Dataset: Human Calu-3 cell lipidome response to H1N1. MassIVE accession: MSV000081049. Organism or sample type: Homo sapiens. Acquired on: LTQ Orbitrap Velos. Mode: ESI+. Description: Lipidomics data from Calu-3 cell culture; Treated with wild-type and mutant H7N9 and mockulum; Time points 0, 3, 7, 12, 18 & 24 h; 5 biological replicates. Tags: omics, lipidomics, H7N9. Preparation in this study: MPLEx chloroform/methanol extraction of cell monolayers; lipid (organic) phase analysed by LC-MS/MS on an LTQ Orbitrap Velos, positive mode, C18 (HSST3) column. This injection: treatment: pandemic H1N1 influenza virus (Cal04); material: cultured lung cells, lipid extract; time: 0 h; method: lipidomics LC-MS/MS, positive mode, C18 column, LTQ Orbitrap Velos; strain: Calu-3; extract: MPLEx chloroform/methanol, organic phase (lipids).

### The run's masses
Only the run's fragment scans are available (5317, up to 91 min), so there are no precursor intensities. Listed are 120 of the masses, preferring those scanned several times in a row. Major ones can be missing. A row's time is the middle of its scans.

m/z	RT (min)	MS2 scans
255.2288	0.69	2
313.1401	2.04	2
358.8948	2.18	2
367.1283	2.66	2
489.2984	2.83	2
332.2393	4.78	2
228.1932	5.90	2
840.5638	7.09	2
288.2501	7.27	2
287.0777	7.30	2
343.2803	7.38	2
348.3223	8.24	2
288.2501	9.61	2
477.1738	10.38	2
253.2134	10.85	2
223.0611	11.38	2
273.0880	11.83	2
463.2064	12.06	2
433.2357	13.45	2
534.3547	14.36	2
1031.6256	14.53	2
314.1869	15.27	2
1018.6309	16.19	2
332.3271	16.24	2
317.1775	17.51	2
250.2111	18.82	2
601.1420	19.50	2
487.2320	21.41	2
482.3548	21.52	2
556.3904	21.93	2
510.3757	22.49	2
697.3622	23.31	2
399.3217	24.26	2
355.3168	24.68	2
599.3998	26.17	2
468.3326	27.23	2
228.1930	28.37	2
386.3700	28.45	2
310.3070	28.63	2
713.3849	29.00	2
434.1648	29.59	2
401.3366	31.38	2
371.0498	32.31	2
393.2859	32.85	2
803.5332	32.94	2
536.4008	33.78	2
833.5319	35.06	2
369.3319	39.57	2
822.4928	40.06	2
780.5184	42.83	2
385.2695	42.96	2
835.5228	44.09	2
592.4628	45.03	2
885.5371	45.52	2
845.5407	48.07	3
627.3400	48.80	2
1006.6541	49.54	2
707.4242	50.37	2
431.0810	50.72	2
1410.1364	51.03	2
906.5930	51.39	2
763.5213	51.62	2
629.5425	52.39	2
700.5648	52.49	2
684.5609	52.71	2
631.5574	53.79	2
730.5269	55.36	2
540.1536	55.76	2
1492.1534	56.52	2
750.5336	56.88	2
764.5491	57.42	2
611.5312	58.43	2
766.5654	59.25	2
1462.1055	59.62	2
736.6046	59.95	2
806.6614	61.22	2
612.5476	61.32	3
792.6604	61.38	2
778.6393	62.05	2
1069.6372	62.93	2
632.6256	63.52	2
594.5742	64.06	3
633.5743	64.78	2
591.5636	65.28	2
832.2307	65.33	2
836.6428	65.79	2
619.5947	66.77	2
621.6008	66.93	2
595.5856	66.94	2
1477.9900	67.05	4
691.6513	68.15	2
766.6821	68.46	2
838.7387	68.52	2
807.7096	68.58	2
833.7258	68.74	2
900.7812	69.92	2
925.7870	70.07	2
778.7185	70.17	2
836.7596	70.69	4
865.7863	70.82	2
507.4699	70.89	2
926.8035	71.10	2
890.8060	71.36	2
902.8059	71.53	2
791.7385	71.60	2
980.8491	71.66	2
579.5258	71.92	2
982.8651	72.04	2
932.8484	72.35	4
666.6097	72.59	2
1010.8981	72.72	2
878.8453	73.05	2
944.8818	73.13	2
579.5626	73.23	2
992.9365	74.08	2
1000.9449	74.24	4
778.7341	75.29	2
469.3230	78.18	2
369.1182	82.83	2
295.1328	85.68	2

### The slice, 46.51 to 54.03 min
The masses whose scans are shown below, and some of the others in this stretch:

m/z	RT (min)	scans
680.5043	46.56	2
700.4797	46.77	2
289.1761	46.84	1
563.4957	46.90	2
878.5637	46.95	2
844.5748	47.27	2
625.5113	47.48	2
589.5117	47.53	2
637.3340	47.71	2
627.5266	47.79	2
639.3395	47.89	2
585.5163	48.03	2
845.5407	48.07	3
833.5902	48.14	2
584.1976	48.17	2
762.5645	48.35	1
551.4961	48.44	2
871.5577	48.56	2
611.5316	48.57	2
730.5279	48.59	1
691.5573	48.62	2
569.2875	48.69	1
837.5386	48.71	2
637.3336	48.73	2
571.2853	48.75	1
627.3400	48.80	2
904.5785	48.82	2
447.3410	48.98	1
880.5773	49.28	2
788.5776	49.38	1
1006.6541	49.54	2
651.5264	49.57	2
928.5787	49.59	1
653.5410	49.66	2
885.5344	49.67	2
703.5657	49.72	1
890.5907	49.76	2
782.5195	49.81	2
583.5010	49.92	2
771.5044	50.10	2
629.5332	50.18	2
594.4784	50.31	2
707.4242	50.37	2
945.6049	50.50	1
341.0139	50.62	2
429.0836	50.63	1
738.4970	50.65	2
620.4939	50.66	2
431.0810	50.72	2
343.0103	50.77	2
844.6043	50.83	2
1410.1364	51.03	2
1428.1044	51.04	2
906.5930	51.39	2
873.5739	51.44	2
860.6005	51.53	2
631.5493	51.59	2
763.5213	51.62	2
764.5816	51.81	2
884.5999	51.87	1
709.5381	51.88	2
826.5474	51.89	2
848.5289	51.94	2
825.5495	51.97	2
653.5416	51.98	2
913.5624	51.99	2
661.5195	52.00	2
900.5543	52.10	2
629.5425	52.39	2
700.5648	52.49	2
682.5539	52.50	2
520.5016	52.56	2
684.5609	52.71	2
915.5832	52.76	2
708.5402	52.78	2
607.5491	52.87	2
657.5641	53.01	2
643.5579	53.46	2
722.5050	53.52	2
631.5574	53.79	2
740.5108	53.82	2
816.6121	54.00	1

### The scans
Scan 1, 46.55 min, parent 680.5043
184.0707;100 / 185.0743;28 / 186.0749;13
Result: Likely inorganic or metal-containing ion. This scan alone may not settle the call. (p = 0.69)

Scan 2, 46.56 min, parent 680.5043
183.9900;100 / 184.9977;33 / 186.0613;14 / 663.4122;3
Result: Likely inorganic or metal-containing ion. This scan alone may not settle the call. (p = 0.64)

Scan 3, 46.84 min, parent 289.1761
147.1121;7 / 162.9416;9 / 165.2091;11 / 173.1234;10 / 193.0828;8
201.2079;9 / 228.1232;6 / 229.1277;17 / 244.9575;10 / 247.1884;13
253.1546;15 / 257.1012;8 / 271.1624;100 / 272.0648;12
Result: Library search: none. No confident formula. Mass differences fit 2 H2O to 253.1546. Low-mass fragments fit 147.1121 C6H15N2O2+.

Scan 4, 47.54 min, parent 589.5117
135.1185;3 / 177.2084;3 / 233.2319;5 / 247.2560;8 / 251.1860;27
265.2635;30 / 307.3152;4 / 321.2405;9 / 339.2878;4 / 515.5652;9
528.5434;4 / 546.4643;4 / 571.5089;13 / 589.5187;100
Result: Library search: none. No confident formula.

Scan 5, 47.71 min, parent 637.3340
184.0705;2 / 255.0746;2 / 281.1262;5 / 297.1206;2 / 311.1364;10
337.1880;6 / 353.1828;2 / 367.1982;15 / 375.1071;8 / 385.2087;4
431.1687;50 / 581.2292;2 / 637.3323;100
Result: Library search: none. Formula candidates: C32H49N2O11+, score 0.18.

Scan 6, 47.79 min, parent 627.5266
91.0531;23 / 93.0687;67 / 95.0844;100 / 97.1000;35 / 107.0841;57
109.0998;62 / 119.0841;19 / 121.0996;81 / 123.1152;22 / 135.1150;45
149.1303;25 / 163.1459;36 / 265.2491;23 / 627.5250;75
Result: Ion formula probably C41H69O4+. What was isolated is the M+2 isotope of that ion.

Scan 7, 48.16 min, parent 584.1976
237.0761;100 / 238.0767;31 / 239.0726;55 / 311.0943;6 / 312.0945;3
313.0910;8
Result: Ion formula probably C26H34NO14+. This scan alone may not settle the call. (p = 0.75).
Annotated peaks: 237.0761 = C12H13O5+; 313.0910 = C14H17O8+

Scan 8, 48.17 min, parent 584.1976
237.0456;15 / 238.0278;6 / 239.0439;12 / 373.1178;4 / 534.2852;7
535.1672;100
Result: Ion formula probably C26H34NO14+. This scan alone may not settle the call. (p = 0.75).
Annotated peaks: 535.1672 = C25H29NO12+•

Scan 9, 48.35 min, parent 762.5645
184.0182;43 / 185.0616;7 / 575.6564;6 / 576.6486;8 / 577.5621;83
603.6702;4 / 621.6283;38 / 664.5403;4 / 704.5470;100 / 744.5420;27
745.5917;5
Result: Ion formula probably C41H81NO9P+. Much of the strong signal is not assigned to this ion.

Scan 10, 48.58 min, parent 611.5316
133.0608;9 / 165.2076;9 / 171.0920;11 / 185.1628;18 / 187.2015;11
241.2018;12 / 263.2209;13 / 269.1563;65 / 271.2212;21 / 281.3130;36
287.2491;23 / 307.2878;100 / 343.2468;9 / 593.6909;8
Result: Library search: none. No confident formula. Low-mass fragments fit 171.0920 C11H11N2+.

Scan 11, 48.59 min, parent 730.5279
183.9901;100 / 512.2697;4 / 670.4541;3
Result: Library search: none. Formula candidates: C40H76NO8S+, score 0.09.

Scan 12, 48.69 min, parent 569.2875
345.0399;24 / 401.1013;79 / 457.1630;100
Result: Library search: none. Formula candidates: C36H41O6+, score 0.10.

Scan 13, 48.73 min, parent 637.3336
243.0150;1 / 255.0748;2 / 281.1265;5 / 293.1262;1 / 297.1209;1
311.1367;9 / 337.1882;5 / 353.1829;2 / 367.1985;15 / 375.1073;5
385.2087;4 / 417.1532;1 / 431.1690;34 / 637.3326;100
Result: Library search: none. Formula candidates: C32H49N2O11+, score 0.08.

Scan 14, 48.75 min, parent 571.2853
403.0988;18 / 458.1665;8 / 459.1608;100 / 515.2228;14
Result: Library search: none. Formula candidates: C27H43N2O11+, score 0.24. Mass differences fit C4H8 to 515.2228.

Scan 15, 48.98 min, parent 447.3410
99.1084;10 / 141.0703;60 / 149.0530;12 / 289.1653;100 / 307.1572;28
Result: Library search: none. Formula candidates: C23H47N2O6+, score 0.09. Low-mass fragments fit 141.0703 C11H9+.

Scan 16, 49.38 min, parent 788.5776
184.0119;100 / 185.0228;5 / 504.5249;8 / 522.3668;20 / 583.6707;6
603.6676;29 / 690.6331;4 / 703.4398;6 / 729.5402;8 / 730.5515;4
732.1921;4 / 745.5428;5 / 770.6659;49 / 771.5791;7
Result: Ion formula probably C43H83NO9P+. This scan alone may not settle the call.

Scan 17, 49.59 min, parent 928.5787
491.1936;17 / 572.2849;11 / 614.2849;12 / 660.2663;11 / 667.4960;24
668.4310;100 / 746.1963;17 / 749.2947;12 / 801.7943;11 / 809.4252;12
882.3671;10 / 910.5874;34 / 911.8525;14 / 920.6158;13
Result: Ion formula probably C52H82NO13+. This scan alone may not settle the call. (p = 0.73).
Annotated peaks: 572.2849 = C31H42NO9+; 660.2663 = C33H42NO13+

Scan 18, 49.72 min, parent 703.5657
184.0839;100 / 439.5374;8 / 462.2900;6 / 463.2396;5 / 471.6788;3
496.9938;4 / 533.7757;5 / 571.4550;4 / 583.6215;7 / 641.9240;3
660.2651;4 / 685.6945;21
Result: Ion formula probably C39H78N2O6P+. What was isolated is the M+2 isotope of that ion. (p = 0.52)

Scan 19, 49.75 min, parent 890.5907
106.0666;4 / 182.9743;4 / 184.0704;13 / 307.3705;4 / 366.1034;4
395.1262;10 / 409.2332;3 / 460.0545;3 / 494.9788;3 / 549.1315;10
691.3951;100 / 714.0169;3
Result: Ion formula probably C50H85NO10P+. (p = 0.65).
Annotated peaks: 691.3951 = C38H60O9P+

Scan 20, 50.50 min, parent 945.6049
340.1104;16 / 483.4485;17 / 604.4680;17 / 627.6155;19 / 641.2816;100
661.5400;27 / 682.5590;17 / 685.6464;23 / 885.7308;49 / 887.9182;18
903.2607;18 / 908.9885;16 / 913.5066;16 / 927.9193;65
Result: Ion formula probably C52H85N2O13+.

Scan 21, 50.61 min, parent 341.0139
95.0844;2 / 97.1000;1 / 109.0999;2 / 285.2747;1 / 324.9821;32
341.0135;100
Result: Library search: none. Formula candidates: C13H9O11+, score 0.40.

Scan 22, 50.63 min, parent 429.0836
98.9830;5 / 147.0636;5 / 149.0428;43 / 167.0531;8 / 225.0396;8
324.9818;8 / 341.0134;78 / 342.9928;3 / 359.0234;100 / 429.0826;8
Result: Probably not a sample metabolite as such: magnesium adduct ion, MgC18H19N3O6S+. (p = 0.51)

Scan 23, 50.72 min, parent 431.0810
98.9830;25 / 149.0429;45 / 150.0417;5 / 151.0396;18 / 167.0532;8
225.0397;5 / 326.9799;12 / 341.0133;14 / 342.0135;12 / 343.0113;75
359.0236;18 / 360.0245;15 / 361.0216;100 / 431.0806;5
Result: Likely inorganic or metal-containing ion. This scan alone may not settle the call. (p = 0.75)

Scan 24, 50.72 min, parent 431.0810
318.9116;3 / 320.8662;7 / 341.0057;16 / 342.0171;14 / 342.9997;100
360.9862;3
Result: Likely inorganic or metal-containing ion. This scan alone may not settle the call. (p = 0.76)

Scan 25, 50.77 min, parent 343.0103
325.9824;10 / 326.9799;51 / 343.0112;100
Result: Likely inorganic or metal-containing ion. (p = 0.80)

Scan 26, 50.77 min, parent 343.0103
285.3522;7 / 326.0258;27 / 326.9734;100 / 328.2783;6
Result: Likely inorganic or metal-containing ion. This scan alone may not settle the call. (p = 0.78)

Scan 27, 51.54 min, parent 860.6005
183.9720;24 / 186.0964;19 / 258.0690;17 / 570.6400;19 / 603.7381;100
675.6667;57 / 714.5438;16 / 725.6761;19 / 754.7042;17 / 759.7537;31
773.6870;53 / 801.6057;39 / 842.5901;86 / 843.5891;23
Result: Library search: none. No confident formula. Mass differences fit H2O to 842.5901, C6H10O4 to 714.5438.

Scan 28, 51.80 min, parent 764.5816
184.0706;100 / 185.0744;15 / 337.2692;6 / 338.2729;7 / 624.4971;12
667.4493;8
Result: Ion formula probably C41H83NO9P+. This scan alone may not settle the call.

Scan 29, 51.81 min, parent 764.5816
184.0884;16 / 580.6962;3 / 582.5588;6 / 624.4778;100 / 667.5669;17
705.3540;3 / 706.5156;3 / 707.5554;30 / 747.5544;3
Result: Ion formula probably C41H83NO9P+. This scan alone may not settle the call.

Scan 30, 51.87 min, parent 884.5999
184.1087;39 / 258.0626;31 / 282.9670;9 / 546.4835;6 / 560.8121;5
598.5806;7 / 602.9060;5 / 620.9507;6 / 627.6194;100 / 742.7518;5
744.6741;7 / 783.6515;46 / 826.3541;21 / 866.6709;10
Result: Ion formula probably C48H87NO11P+. This scan alone may not settle the call.

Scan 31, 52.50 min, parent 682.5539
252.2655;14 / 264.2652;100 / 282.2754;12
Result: Likely inorganic or metal-containing ion. This scan alone may not settle the call. (p = 0.78)

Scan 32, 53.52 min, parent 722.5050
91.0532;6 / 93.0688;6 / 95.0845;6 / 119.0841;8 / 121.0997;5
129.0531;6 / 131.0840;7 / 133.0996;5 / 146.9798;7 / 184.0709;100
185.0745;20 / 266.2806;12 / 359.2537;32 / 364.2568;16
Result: Ion formula probably C39H74NNaO7P+. This ion alone may not settle the call. (p = 0.83).
Annotated peaks: 129.0531 = C4H10NaO3+; 359.2537 = C21H36NaO3+

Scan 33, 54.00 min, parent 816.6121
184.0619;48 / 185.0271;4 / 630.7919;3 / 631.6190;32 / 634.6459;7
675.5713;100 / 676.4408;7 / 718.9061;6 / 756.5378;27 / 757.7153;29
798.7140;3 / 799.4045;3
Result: A weak lead: PS 39:0, C45H88NO10P, [M+H-H2O]+. (p = 0.51)

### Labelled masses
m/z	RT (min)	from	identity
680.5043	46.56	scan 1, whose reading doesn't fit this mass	unassigned
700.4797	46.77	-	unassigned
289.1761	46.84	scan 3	unassigned
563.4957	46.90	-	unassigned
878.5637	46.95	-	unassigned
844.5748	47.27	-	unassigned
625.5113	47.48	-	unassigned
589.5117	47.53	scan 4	unassigned
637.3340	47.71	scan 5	unassigned
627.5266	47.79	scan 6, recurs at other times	perhaps an isotope peak of C41H69O4+ (perhaps background, or a peak's tail)
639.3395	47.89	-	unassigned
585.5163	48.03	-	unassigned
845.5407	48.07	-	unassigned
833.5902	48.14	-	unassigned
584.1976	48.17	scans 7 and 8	tentatively C26H34NO14+
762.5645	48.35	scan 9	tentatively C41H81NO9P+ (the spectrum may be mixed)
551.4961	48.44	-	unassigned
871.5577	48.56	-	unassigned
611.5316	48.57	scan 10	unassigned
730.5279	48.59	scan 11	unassigned
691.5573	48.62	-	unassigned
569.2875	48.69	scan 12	unassigned
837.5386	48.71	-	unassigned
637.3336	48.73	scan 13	unassigned
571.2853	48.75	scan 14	unassigned
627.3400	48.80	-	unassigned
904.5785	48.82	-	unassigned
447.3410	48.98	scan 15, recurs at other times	unassigned (perhaps background, or a peak's tail)
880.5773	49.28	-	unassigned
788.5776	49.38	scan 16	tentatively C43H83NO9P+
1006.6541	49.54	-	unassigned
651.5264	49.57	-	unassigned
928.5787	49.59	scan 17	tentatively C52H82NO13+
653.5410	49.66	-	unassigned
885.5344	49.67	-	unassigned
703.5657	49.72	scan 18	perhaps an isotope peak of C39H78N2O6P+
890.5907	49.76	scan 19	tentatively C50H85NO10P+
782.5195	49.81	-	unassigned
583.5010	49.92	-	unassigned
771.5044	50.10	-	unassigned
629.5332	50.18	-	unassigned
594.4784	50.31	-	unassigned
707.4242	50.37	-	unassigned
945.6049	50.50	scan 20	tentatively C52H85N2O13+
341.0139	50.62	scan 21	unassigned
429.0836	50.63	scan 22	probably a magnesium adduct ion
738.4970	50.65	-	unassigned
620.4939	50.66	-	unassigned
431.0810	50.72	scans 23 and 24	probably an inorganic or metal-containing ion
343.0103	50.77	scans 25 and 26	probably an inorganic or metal-containing ion
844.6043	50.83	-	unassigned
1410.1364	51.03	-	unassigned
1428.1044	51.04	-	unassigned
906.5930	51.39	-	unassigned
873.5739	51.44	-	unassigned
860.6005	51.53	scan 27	unassigned
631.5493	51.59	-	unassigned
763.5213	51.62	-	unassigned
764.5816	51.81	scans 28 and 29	tentatively C41H83NO9P+
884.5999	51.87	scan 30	tentatively C48H87NO11P+
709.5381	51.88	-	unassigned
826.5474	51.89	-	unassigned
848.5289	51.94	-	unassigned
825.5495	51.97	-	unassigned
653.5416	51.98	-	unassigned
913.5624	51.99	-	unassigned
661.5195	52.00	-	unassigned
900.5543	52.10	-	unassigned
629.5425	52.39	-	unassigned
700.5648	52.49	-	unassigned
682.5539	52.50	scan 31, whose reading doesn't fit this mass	unassigned
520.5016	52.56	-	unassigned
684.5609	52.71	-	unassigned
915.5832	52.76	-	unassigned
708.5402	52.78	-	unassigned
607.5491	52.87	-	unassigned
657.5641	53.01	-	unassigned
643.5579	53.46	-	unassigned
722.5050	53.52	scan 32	tentatively C39H74NNaO7P+
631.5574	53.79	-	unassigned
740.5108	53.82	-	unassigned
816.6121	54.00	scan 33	tentatively PS 39:0, C45H88NO10P [M+H-H2O]+